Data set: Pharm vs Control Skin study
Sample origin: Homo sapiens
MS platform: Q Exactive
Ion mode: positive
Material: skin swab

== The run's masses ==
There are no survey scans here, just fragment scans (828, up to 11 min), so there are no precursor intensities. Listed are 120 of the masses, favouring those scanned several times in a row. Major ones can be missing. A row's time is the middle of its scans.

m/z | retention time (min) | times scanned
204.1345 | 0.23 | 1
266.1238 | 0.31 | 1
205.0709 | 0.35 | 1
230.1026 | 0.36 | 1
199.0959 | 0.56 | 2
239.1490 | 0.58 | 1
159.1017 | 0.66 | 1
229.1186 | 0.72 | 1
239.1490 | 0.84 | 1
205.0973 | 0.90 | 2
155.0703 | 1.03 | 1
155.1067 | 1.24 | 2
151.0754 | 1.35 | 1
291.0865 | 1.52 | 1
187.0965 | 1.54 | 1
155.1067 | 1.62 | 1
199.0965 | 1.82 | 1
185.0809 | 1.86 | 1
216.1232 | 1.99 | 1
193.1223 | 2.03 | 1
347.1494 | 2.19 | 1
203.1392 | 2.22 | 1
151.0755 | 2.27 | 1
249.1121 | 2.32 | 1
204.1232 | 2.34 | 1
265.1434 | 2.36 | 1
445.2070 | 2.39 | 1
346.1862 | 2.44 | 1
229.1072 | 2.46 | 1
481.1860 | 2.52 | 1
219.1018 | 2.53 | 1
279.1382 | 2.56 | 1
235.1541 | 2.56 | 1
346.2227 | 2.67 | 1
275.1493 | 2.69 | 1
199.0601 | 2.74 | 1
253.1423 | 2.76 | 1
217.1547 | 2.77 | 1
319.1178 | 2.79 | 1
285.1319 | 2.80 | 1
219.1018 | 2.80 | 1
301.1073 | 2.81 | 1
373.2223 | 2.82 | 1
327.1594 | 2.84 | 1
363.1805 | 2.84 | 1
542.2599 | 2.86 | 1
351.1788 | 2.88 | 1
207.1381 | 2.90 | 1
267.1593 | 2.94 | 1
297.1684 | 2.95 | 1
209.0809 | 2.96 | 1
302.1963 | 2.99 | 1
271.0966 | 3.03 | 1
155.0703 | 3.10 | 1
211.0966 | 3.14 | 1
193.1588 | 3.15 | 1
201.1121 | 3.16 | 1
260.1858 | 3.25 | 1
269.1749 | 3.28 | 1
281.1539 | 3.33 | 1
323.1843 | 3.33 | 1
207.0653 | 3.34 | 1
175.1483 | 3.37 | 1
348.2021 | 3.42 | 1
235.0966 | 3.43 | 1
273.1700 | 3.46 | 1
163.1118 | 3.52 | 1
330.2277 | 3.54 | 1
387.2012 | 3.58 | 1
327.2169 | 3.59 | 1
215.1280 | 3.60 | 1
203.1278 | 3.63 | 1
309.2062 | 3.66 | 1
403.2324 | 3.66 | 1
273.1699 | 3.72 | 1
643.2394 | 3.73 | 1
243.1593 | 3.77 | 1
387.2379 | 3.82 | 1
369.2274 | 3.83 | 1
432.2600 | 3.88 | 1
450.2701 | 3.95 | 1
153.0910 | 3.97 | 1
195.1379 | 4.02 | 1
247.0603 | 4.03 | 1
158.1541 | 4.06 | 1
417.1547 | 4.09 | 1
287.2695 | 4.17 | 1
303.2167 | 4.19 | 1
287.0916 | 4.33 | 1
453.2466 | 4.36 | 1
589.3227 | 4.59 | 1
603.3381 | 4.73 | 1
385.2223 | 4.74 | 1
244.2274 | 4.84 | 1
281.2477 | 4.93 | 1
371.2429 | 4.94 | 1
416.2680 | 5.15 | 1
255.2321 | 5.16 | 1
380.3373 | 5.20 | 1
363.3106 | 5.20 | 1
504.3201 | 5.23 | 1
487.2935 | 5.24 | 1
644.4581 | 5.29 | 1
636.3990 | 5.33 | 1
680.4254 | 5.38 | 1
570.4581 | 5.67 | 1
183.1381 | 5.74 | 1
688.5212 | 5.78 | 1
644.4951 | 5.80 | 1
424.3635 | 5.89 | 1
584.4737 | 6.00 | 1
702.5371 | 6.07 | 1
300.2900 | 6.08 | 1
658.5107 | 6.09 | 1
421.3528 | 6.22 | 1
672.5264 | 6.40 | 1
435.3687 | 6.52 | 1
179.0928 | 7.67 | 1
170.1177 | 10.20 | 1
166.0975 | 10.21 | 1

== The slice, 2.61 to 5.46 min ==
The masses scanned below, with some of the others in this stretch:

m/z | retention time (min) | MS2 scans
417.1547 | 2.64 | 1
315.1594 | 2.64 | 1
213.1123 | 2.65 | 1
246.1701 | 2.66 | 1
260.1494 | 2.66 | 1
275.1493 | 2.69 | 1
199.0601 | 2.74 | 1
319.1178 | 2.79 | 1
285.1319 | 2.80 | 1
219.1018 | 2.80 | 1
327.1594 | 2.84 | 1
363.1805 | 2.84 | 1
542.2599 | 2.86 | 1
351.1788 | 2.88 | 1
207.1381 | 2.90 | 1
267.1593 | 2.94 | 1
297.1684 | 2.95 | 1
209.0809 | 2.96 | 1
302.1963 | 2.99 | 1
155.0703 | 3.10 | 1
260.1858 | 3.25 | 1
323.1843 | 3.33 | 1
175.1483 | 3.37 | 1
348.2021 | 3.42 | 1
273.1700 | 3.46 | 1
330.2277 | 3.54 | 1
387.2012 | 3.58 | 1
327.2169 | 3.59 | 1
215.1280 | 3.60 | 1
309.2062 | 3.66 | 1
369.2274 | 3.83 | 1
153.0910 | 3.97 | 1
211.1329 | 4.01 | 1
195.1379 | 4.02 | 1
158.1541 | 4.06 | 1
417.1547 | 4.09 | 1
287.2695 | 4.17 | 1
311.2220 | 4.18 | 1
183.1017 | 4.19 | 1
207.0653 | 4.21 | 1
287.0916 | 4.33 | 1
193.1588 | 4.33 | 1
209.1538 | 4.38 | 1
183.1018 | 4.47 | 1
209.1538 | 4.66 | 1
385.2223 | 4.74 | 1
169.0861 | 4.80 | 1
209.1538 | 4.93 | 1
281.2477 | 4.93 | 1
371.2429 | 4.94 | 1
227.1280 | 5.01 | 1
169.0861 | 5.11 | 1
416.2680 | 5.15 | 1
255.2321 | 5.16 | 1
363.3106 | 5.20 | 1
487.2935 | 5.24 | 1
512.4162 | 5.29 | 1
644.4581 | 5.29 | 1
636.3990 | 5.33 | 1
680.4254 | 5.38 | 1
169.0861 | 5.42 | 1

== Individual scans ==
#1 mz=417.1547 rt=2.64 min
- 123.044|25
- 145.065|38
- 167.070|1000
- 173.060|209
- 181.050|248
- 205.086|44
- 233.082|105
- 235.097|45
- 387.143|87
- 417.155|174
The ion is C22H25O8+. Class: Furanoid lignans.
Possible structures for C22H26O9 [M+H-H2O]+ (probability): 34% Ciwujiatone, COc1cc(C(=O)C2COC(c3cc(OC)c(O)c(OC)c3)C2CO)cc(OC)c1O; 66% none of these
Annotated peaks: 167.070: C9H11O3+; 173.060: C11H9O2+; 181.050: C9H9O4+; 205.086: C12H13O3+; 233.082: C13H13O4+ (loss of C9H12O4); 235.097: C13H15O4+ (loss of C9H10O4); 417.155: precursor

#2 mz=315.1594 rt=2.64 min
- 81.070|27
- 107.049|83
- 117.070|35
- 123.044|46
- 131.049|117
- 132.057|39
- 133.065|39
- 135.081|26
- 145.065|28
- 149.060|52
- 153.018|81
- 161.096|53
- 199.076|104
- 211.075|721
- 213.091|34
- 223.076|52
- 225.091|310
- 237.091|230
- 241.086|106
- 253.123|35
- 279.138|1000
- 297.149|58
The ion is C19H23O4+.
Annotated peaks: 107.049: C7H7O+; 123.044: C7H7O2+ (loss of C12H16O2); 131.049: C9H7O+ (loss of C10H16O3); 149.060: C9H9O2+ (loss of C10H14O2); 153.018: C7H5O4+ (loss of C12H18); 161.096: C11H13O+ (loss of C8H10O3); 199.076: C13H11O2+ (loss of C6H12O2); 211.075: C14H11O2+ (loss of C5H12O2); 225.091: C15H13O2+ (loss of C4H10O2); 237.091: C16H13O2+; 241.086: C15H13O3+ (loss of C4H10O); 279.138: C19H19O2+ (loss of 2 H2O); 297.149: C19H21O3+ (loss of H2O)

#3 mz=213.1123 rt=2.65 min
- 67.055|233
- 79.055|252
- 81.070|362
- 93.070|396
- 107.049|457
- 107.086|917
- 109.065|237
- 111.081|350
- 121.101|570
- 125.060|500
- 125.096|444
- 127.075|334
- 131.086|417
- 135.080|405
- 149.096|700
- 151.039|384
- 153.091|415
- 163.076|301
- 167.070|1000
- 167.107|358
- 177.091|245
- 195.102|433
Likely formula C11H16O4 ([M+H]+, ion C11H17O4+).
Annotated peaks: 67.055: C5H7+ (loss of C6H10O4); 79.055: C6H7+ (loss of C5H10O4); 81.070: C6H9+ (loss of C5H8O4); 93.070: C7H9+ (loss of C4H8O4); 107.049: C7H7O+ (loss of C4H10O3); 107.086: C8H11+ (loss of C3H6O4); 109.065: C7H9O+ (loss of C4H8O3); 111.081: C7H11O+ (loss of C4H6O3); 121.101: C9H13+ (loss of C2H4O4); 125.060: C7H9O2+ (loss of C4H8O2); 125.096: C8H13O+ (loss of C3H4O3); 127.075: C7H11O2+ (loss of C4H6O2); 131.086: C10H11+; 135.080: C9H11O+ (loss of C2H6O3); 149.096: C10H13O+ (loss of CH2O2 + H2O); 151.039: C8H7O3+; 153.091: C9H13O2+ (loss of C2H4O2); 163.076: C10H11O2+; 167.070: C9H11O3+ (loss of C2H6O); 167.107: C10H15O2+ (loss of CH2O2); 177.091: C11H13O2+ (loss of 2 H2O); 195.102: C11H15O3+ (loss of H2O)

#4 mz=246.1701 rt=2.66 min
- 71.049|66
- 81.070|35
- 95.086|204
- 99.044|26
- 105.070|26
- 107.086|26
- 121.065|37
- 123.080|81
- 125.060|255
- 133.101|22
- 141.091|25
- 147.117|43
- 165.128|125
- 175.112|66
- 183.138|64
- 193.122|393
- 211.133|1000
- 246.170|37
The ion is C12H24NO4+.
Annotated peaks: 71.049: C4H7O+ (loss of C8H17NO3); 95.086: C7H11+ (loss of C5H13NO4); 125.060: C7H9O2+; 147.117: C11H15+; 165.128: C11H17O+; 175.112: C12H15O+; 183.138: C11H19O2+ (loss of CH5NO2); 193.122: C12H17O2+ (loss of 2 H2O + NH3); 211.133: C12H19O3+ (loss of H2O + NH3); 246.170: precursor

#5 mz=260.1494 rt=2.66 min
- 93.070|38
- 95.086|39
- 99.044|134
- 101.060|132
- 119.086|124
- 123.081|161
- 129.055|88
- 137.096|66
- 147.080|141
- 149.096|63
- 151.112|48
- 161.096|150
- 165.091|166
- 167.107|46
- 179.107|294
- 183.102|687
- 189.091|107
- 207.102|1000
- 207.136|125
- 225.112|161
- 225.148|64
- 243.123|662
Likely formula C12H18O5 ([M+NH4]+, ion C12H22NO5+).
Possible structures for C12H18O5 [M+NH4]+ (probability): 9% O=C(O)CC1CCC2OC3CC2(CCC3O)O1; 4% 8-hydroxy-2,7-dimethyldeca-2,4-dienedioic acid, CC(=CC=CCC(C)C(O)CC(=O)O)C(=O)O; 87% none of these
Annotated peaks: 99.044: C5H7O2+ (loss of C7H15NO3); 101.060: C5H9O2+ (loss of C7H13NO3); 119.086: C9H11+; 129.055: C6H9O3+ (loss of C6H13NO2); 137.096: C9H13O+ (loss of C3H9NO4); 147.080: C10H11O+; 149.096: C10H13O+; 151.112: C10H15O+ (loss of C2H7NO4); 161.096: C11H13O+; 165.091: C10H13O2+; 167.107: C10H15O2+ (loss of C2H7NO3); 179.107: C11H15O2+; 183.102: C10H15O3+ (loss of C2H7NO2); 189.091: C12H13O2+; 207.102: C12H15O3+ (loss of 2 H2O + NH3); 225.112: C12H17O4+ (loss of H2O + NH3); 243.123: C12H19O5+ (loss of NH3)

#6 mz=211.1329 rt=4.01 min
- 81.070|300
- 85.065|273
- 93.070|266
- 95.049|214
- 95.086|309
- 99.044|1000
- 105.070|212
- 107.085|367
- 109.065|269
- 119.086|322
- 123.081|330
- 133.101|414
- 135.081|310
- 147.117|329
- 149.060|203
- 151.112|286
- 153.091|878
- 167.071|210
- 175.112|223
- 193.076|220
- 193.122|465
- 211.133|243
The ion is C12H19O3+.
Annotated peaks: 81.070: C6H9+ (loss of C6H10O3); 85.065: C5H9O+ (loss of C7H10O2); 93.070: C7H9+ (loss of C5H10O3); 95.049: C6H7O+ (loss of C6H12O2); 95.086: C7H11+ (loss of C5H8O3); 99.044: C5H7O2+ (loss of C7H12O); 105.070: C8H9+ (loss of C4H10O3); 107.085: C8H11+ (loss of C4H8O3); 109.065: C7H9O+ (loss of C5H10O2); 119.086: C9H11+ (loss of C3H8O3); 133.101: C10H13+ (loss of C2H6O3); 135.081: C9H11O+ (loss of C3H8O2); 147.117: C11H15+ (loss of CH2O2 + H2O); 149.060: C9H9O2+; 151.112: C10H15O+ (loss of C2H4O2); 153.091: C9H13O2+ (loss of C3H6O); 167.071: C9H11O3+ (loss of C3H8); 175.112: C12H15O+ (loss of 2 H2O); 193.122: C12H17O2+ (loss of H2O); 211.133: precursor

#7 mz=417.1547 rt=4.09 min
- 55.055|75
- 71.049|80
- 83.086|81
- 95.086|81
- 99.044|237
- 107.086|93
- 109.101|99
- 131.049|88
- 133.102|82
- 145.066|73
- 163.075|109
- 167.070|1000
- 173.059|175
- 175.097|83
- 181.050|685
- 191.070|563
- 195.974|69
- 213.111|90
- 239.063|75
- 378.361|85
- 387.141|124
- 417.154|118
The ion is C22H25O8+. Class: Furanoid lignans.
Annotated peaks: 55.055: C4H7+; 71.049: C4H7O+; 83.086: C6H11+; 95.086: C7H11+; 99.044: C5H7O2+; 107.086: C8H11+; 109.101: C8H13+; 131.049: C9H7O+; 133.102: C10H13+; 163.075: C10H11O2+; 167.070: C9H11O3+; 173.059: C11H9O2+; 175.097: C8H15O4+; 181.050: C9H9O4+; 191.070: C11H11O3+; 417.154: precursor

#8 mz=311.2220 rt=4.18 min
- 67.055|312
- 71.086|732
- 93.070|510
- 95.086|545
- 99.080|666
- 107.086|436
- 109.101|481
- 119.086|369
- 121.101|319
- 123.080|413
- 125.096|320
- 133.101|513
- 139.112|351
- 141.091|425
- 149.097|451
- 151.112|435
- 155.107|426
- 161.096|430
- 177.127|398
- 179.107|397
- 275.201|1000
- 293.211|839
The ion is C18H31O4+.
Annotated peaks: 67.055: C5H7+; 71.086: C5H11+; 93.070: C7H9+; 95.086: C7H11+; 99.080: C6H11O+; 107.086: C8H11+; 109.101: C8H13+; 119.086: C9H11+ (loss of C9H20O4); 121.101: C9H13+ (loss of C9H18O4); 125.096: C8H13O+ (loss of C10H18O3); 133.101: C10H13+ (loss of C8H18O4); 139.112: C9H15O+ (loss of C9H16O3); 141.091: C8H13O2+ (loss of C10H18O2); 149.097: C10H13O+ (loss of C8H18O3); 151.112: C10H15O+ (loss of C8H16O3); 155.107: C9H15O2+ (loss of C9H16O2); 161.096: C11H13O+; 177.127: C12H17O+ (loss of C6H14O3); 179.107: C11H15O2+ (loss of C7H16O2); 275.201: C18H27O2+ (loss of 2 H2O); 293.211: C18H29O3+ (loss of H2O)

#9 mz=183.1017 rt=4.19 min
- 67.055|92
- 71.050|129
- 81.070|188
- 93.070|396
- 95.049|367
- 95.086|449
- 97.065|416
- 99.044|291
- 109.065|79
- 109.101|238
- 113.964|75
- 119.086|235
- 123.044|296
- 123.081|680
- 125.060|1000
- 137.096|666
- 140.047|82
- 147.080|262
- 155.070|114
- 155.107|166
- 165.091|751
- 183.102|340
The ion is C10H15O3+.
Annotated peaks: 67.055: C5H7+ (loss of C5H8O3); 71.050: C4H7O+ (loss of C6H8O2); 81.070: C6H9+ (loss of C4H6O3); 93.070: C7H9+ (loss of C3H6O3); 95.049: C6H7O+ (loss of C4H8O2); 95.086: C7H11+ (loss of C3H4O3); 97.065: C6H9O+ (loss of C4H6O2); 99.044: C5H7O2+ (loss of C5H8O); 109.065: C7H9O+ (loss of C3H6O2); 109.101: C8H13+ (loss of C2H2O3); 119.086: C9H11+ (loss of CH2O2 + H2O); 123.044: C7H7O2+ (loss of C3H8O); 125.060: C7H9O2+ (loss of C3H6O); 137.096: C9H13O+ (loss of CH2O2); 147.080: C10H11O+ (loss of 2 H2O); 155.070: C8H11O3+ (loss of C2H4); 155.107: C9H15O2+ (loss of CO); 165.091: C10H13O2+ (loss of H2O); 183.102: precursor

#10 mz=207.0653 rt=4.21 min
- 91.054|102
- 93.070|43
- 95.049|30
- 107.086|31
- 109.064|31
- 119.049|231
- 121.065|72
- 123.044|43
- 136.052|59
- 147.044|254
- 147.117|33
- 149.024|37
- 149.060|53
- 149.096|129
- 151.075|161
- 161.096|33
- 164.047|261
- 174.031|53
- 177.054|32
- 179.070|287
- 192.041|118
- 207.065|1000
The ion is C11H11O4+.
Annotated peaks: 91.054: C7H7+ (loss of C4H4O4); 93.070: C7H9+ (loss of C4H2O4); 95.049: C6H7O+ (loss of C5H4O3); 107.086: C8H11+ (loss of C3O4); 109.064: C7H9O+ (loss of C4H2O3); 119.049: C8H7O+ (loss of C3H4O3); 121.065: C8H9O+ (loss of C3H2O3); 123.044: C7H7O2+ (loss of C4H4O2); 136.052: C8H8O2+•; 147.044: C9H7O2+ (loss of C2H4O2); 149.024: C8H5O3+ (loss of C3H6O); 149.060: C9H9O2+ (loss of C2H2O2); 151.075: C9H11O2+ (loss of C2O2); 164.047: C9H8O3+•; 174.031: C10H6O3+•; 177.054: C10H9O3+ (loss of CH2O); 179.070: C10H11O3+ (loss of CO); 192.041: C10H8O4+•; 207.065: precursor

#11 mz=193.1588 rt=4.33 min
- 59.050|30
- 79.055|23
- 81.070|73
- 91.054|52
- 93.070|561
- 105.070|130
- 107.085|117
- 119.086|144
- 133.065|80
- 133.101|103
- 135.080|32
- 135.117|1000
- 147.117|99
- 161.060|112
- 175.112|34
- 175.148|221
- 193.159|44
Likely formula C13H20O ([M+H]+, ion C13H21O+).
Possible structures for C13H20O [M+H]+ (probability): 5% Ionone, CC(=O)C=CC1C(C)=CCCC1(C)C; 5% 1-(3-methyl-6-prop-1-en-2-ylcyclohex-2-en-1-yl)propan-2-one, C=C(C)C1CCC(C)=CC1CC(C)=O; 4% pseudoionone, CC(=O)C=CC=C(C)CCC=C(C)C; 86% none of these
Annotated peaks: 81.070: C6H9+ (loss of C7H12O); 91.054: C7H7+ (loss of C6H14O); 93.070: C7H9+ (loss of C6H12O); 105.070: C8H9+ (loss of C5H12O); 107.085: C8H11+ (loss of C5H10O); 119.086: C9H11+ (loss of C4H10O); 133.101: C10H13+ (loss of C3H8O); 135.117: C10H15+ (loss of C3H6O); 147.117: C11H15+ (loss of C2H6O); 175.148: C13H19+ (loss of H2O); 193.159: precursor

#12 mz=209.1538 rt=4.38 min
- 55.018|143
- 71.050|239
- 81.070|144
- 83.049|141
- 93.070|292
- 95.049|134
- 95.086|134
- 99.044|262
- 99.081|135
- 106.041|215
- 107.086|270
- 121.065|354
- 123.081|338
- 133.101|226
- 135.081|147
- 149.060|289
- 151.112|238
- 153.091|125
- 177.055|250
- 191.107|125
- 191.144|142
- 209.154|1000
The ion is C13H21O2+.
Annotated peaks: 55.018: C3H3O+ (loss of C10H18O); 71.050: C4H7O+ (loss of C9H14O); 81.070: C6H9+ (loss of C7H12O2); 83.049: C5H7O+ (loss of C8H14O); 93.070: C7H9+ (loss of C6H12O2); 95.049: C6H7O+ (loss of C7H14O); 95.086: C7H11+ (loss of C6H10O2); 99.044: C5H7O2+ (loss of C8H14); 99.081: C6H11O+ (loss of C7H10O); 106.041: C7H6O+•; 107.086: C8H11+ (loss of C5H10O2); 121.065: C8H9O+ (loss of C5H12O); 133.101: C10H13+ (loss of C3H8O2); 135.081: C9H11O+ (loss of C4H10O); 151.112: C10H15O+ (loss of C3H6O); 153.091: C9H13O2+ (loss of C4H8); 191.144: C13H19O+ (loss of H2O); 209.154: precursor

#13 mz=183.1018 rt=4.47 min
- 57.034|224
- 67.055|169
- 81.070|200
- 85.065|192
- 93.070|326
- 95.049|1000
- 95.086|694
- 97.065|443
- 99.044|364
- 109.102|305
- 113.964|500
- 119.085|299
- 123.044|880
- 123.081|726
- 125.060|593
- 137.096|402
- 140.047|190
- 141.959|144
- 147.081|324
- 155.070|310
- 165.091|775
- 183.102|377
The ion is C10H15O3+.
Annotated peaks: 57.034: C3H5O+ (loss of C7H10O2); 67.055: C5H7+ (loss of C5H8O3); 81.070: C6H9+ (loss of C4H6O3); 85.065: C5H9O+ (loss of C5H6O2); 93.070: C7H9+ (loss of C3H6O3); 95.049: C6H7O+ (loss of C4H8O2); 95.086: C7H11+ (loss of C3H4O3); 97.065: C6H9O+ (loss of C4H6O2); 99.044: C5H7O2+ (loss of C5H8O); 109.102: C8H13+ (loss of C2H2O3); 119.085: C9H11+ (loss of CH2O2 + H2O); 123.044: C7H7O2+ (loss of C3H8O); 125.060: C7H9O2+ (loss of C3H6O); 137.096: C9H13O+ (loss of CH2O2); 140.047: C7H8O3+•; 147.081: C10H11O+ (loss of 2 H2O); 155.070: C8H11O3+ (loss of C2H4); 165.091: C10H13O2+ (loss of H2O); 183.102: precursor

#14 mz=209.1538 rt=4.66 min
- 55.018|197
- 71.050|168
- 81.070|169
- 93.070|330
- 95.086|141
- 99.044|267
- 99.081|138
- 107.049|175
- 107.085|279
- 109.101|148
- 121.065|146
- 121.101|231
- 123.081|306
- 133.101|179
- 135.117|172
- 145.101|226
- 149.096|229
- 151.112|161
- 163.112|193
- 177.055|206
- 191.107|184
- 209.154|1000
The ion is C13H21O2+.
Annotated peaks: 55.018: C3H3O+ (loss of C10H18O); 71.050: C4H7O+ (loss of C9H14O); 81.070: C6H9+ (loss of C7H12O2); 93.070: C7H9+ (loss of C6H12O2); 95.086: C7H11+ (loss of C6H10O2); 99.044: C5H7O2+ (loss of C8H14); 99.081: C6H11O+ (loss of C7H10O); 107.049: C7H7O+ (loss of C6H14O); 107.085: C8H11+ (loss of C5H10O2); 109.101: C8H13+ (loss of C5H8O2); 121.065: C8H9O+ (loss of C5H12O); 121.101: C9H13+ (loss of C4H8O2); 133.101: C10H13+ (loss of C3H8O2); 135.117: C10H15+ (loss of C3H6O2); 145.101: C11H13+; 149.096: C10H13O+ (loss of C3H8O); 151.112: C10H15O+ (loss of C3H6O); 163.112: C11H15O+ (loss of C2H6O); 209.154: precursor

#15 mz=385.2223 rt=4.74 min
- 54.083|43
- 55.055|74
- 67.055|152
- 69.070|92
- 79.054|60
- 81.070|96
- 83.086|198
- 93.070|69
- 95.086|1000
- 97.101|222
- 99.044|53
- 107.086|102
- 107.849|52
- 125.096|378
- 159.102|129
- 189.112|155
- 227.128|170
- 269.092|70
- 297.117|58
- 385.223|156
Formula only (level 4): ion C20H33O7+; adduct uncertain.
Annotated peaks: 55.055: C4H7+; 67.055: C5H7+; 69.070: C5H9+; 79.054: C6H7+; 81.070: C6H9+; 83.086: C6H11+; 93.070: C7H9+; 95.086: C7H11+; 97.101: C7H13+; 99.044: C5H7O2+; 107.086: C8H11+; 125.096: C8H13O+; 159.102: C8H15O3+; 189.112: C9H17O4+ (loss of C11H16O3); 227.128: C12H19O4+ (loss of C8H14O3); 385.223: precursor

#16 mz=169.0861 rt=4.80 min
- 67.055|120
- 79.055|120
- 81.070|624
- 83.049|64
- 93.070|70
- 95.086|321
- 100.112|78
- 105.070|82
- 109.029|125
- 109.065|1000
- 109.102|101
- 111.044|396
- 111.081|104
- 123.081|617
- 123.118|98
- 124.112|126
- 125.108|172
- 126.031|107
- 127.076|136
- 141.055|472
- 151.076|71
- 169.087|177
Likely formula C9H12O3 ([M+H]+, ion C9H13O3+).
Possible structures for C9H12O3 [M+H]+ (probability): 24% 3-methyl-2-(3-oxobutyl)-2H-furan-5-one, CC(=O)CCC1OC(=O)C=C1C; 8% CC(=O)CCC1=C(C)COC1=O (in silico); 5% 3,5-dimethyl-5-(2-oxopropyl)furan-2-one, CC(=O)CC1(C)C=C(C)C(=O)O1; 3% 2-(3-oxobutyl)cyclopentane-1,3-dione, CC(=O)CCC1C(=O)CCC1=O; 60% none of these
Annotated peaks: 67.055: C5H7+ (loss of C4H6O3); 79.055: C6H7+ (loss of C3H6O3); 81.070: C6H9+ (loss of C3H4O3); 83.049: C5H7O+ (loss of C4H6O2); 93.070: C7H9+ (loss of C2H4O3); 95.086: C7H11+ (loss of C2H2O3); 105.070: C8H9+ (loss of CH2O2 + H2O); 109.029: C6H5O2+ (loss of C3H8O); 109.065: C7H9O+ (loss of C2H4O2); 111.044: C6H7O2+ (loss of C3H6O); 111.081: C7H11O+ (loss of C2H2O2); 126.031: C6H6O3+•; 127.076: C7H11O2+ (loss of C2H2O); 141.055: C7H9O3+ (loss of C2H4); 151.076: C9H11O2+ (loss of H2O); 169.087: precursor

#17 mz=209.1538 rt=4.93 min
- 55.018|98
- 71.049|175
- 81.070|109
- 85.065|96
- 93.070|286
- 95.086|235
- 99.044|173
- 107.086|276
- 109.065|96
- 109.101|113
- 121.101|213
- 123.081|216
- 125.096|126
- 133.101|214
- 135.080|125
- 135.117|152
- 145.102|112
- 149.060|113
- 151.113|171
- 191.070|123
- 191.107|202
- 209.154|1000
The ion is C13H21O2+.
Annotated peaks: 55.018: C3H3O+ (loss of C10H18O); 71.049: C4H7O+ (loss of C9H14O); 81.070: C6H9+ (loss of C7H12O2); 85.065: C5H9O+ (loss of C8H12O); 93.070: C7H9+ (loss of C6H12O2); 95.086: C7H11+ (loss of C6H10O2); 99.044: C5H7O2+ (loss of C8H14); 107.086: C8H11+ (loss of C5H10O2); 109.065: C7H9O+ (loss of C6H12O); 109.101: C8H13+ (loss of C5H8O2); 121.101: C9H13+ (loss of C4H8O2); 125.096: C8H13O+ (loss of C5H8O); 133.101: C10H13+ (loss of C3H8O2); 135.080: C9H11O+ (loss of C4H10O); 135.117: C10H15+ (loss of C3H6O2); 145.102: C11H13+; 151.113: C10H15O+ (loss of C3H6O); 209.154: precursor

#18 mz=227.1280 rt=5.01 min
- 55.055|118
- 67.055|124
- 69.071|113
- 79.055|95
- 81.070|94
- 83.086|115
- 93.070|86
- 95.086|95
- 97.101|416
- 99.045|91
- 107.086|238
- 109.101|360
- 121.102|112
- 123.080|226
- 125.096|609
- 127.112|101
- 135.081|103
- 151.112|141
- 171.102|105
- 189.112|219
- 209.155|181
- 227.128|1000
The ion is C12H19O4+. Possibly formed in the source.
Annotated peaks: 55.055: C4H7+ (loss of C8H12O4); 67.055: C5H7+ (loss of C7H12O4); 69.071: C5H9+ (loss of C7H10O4); 79.055: C6H7+ (loss of C6H12O4); 81.070: C6H9+ (loss of C6H10O4); 83.086: C6H11+ (loss of C6H8O4); 93.070: C7H9+ (loss of C5H10O4); 95.086: C7H11+ (loss of C5H8O4); 97.101: C7H13+ (loss of C5H6O4); 99.045: C5H7O2+ (loss of C7H12O2); 107.086: C8H11+ (loss of C4H8O4); 109.101: C8H13+ (loss of C4H6O4); 121.102: C9H13+ (loss of C3H6O4); 125.096: C8H13O+ (loss of C4H6O3); 127.112: C8H15O+ (loss of C4H4O3); 135.081: C9H11O+ (loss of C3H8O3); 151.112: C10H15O+ (loss of C2H4O3); 171.102: C9H15O3+ (loss of C3H4O); 189.112: C9H17O4+ (loss of C3H2); 227.128: precursor

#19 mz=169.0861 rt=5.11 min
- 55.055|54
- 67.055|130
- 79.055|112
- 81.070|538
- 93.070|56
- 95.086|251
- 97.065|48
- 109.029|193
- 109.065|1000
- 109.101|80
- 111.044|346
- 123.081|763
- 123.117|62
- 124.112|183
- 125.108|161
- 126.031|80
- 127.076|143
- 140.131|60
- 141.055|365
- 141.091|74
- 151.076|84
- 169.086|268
Likely formula C9H12O3 ([M+H]+, ion C9H13O3+).
Possible structures for C9H12O3 [M+H]+ (probability): 24% 3-methyl-2-(3-oxobutyl)-2H-furan-5-one, CC(=O)CCC1OC(=O)C=C1C; 8% CC(=O)CCC1=C(C)COC1=O (in silico); 5% 3,5-dimethyl-5-(2-oxopropyl)furan-2-one, CC(=O)CC1(C)C=C(C)C(=O)O1; 3% 2-(3-oxobutyl)cyclopentane-1,3-dione, CC(=O)CCC1C(=O)CCC1=O; 60% none of these
Annotated peaks: 55.055: C4H7+ (loss of C5H6O3); 67.055: C5H7+ (loss of C4H6O3); 79.055: C6H7+ (loss of C3H6O3); 81.070: C6H9+ (loss of C3H4O3); 93.070: C7H9+ (loss of C2H4O3); 95.086: C7H11+ (loss of C2H2O3); 97.065: C6H9O+ (loss of C3H4O2); 109.029: C6H5O2+ (loss of C3H8O); 109.065: C7H9O+ (loss of C2H4O2); 111.044: C6H7O2+ (loss of C3H6O); 127.076: C7H11O2+ (loss of C2H2O); 141.055: C7H9O3+ (loss of C2H4); 141.091: C8H13O2+ (loss of CO); 151.076: C9H11O2+ (loss of H2O); 169.086: precursor

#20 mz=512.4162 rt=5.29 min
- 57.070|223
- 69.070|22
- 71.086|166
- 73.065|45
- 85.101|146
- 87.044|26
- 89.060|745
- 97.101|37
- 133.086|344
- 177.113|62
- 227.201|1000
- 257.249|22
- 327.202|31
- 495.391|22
Likely formula C26H54O8 ([M+NH4]+, ion C26H58NO8+). Class: Organooxygen compounds.
Possible structures for C26H54O8 [M+NH4]+ (probability): 49% Dodecylheptaglycol, CCCCCCCCCCCCOCCOCCOCCOCCOCCOCCOCCO; 51% none of these
Annotated peaks: 57.070: C4H9+; 71.086: C5H11+; 73.065: C4H9O+; 85.101: C6H13+; 89.060: C4H9O2+; 133.086: C6H13O3+; 177.113: C8H17O4+; 227.201: C14H27O2+

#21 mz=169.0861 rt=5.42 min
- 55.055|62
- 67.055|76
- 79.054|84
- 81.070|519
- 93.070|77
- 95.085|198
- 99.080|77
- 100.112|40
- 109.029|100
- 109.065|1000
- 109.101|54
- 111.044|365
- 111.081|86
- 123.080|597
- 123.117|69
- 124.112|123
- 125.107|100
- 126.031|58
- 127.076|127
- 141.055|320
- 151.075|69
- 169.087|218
Likely formula C9H12O3 ([M+H]+, ion C9H13O3+).
Possible structures for C9H12O3 [M+H]+ (probability): 24% 3-methyl-2-(3-oxobutyl)-2H-furan-5-one, CC(=O)CCC1OC(=O)C=C1C; 8% CC(=O)CCC1=C(C)COC1=O (in silico); 5% 3,5-dimethyl-5-(2-oxopropyl)furan-2-one, CC(=O)CC1(C)C=C(C)C(=O)O1; 3% 2-(3-oxobutyl)cyclopentane-1,3-dione, CC(=O)CCC1C(=O)CCC1=O; 60% none of these
Annotated peaks: 55.055: C4H7+ (loss of C5H6O3); 67.055: C5H7+ (loss of C4H6O3); 79.054: C6H7+ (loss of C3H6O3); 81.070: C6H9+ (loss of C3H4O3); 93.070: C7H9+ (loss of C2H4O3); 95.085: C7H11+ (loss of C2H2O3); 99.080: C6H11O+ (loss of C3H2O2); 109.029: C6H5O2+ (loss of C3H8O); 109.065: C7H9O+ (loss of C2H4O2); 111.044: C6H7O2+ (loss of C3H6O); 111.081: C7H11O+ (loss of C2H2O2); 127.076: C7H11O2+ (loss of C2H2O); 141.055: C7H9O3+ (loss of C2H4); 151.075: C9H11O2+ (loss of H2O); 169.087: precursor

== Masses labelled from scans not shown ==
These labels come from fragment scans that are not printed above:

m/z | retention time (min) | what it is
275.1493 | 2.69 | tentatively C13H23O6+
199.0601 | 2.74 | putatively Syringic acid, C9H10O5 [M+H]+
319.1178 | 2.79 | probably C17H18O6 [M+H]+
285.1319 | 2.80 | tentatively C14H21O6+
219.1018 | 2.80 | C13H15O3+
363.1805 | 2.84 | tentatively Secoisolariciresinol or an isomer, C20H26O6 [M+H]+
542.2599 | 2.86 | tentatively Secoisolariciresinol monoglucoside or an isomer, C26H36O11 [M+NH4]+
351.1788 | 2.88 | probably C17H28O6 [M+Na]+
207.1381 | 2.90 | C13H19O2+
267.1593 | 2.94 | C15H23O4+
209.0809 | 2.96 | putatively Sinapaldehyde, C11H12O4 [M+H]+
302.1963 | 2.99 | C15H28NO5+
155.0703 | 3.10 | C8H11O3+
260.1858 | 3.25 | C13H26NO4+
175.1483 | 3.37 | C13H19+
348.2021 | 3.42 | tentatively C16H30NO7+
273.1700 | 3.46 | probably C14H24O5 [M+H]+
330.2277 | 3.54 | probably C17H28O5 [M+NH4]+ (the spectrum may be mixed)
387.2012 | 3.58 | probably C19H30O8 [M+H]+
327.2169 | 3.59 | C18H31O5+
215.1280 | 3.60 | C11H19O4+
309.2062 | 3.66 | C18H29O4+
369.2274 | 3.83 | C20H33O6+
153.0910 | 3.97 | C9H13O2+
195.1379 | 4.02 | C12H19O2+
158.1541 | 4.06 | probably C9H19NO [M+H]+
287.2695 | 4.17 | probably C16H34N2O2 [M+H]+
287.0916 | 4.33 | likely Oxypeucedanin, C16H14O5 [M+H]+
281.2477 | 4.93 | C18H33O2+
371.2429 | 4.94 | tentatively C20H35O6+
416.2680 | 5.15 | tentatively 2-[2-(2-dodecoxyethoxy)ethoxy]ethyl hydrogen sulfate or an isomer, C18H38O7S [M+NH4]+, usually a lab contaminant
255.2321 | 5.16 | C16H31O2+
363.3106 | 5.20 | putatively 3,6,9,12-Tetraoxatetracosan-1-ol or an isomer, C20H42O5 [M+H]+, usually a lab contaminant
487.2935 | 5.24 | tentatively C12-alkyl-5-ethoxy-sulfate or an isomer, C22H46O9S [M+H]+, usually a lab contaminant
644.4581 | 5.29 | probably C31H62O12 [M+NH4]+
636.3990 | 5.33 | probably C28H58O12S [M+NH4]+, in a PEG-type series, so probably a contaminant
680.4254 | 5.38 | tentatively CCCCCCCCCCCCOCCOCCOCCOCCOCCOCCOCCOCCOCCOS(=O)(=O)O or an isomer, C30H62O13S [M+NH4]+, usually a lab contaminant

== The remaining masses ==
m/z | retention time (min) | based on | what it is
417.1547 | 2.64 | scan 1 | C22H25O8+
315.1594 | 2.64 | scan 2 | C19H23O4+
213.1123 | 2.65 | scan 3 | probably C11H16O4 [M+H]+
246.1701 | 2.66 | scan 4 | C12H24NO4+
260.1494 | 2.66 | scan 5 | probably C12H18O5 [M+NH4]+
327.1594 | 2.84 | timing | probably [M+H-2H2O]+ of the molecule that gives 363.1805 (tentatively Secoisolariciresinol or an isomer)
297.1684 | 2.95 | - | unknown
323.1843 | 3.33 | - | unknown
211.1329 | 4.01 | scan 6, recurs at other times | C12H19O3+ (perhaps background, or a peak's tail)
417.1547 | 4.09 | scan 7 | C22H25O8+
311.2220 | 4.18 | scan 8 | C18H31O4+
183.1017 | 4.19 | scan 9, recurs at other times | C10H15O3+ (perhaps background, or a peak's tail)
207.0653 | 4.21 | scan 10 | C11H11O4+
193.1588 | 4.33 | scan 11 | probably C13H20O [M+H]+
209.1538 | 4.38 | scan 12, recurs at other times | C13H21O2+ (perhaps background, or a peak's tail)
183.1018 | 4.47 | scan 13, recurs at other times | C10H15O3+ (perhaps background, or a peak's tail)
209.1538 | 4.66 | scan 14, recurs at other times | C13H21O2+ (perhaps background, or a peak's tail)
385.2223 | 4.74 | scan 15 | C20H33O7+
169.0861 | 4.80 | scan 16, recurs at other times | probably C9H12O3 [M+H]+ (perhaps background, or a peak's tail)
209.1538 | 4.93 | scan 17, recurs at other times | C13H21O2+ (perhaps background, or a peak's tail)
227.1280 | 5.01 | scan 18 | C12H19O4+
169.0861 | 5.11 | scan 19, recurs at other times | probably C9H12O3 [M+H]+ (perhaps background, or a peak's tail)
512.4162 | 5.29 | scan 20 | probably C26H54O8 [M+NH4]+, in a PEG-type series, so probably a contaminant
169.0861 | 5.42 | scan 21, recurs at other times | probably C9H12O3 [M+H]+ (perhaps background, or a peak's tail)

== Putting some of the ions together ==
- At 2.84 min, 2 masses probably come from one molecule, tentatively Secoisolariciresinol or an isomer (C20H26O6): 363.1805 [M+H]+ and 327.1594 [M+H-2H2O]+.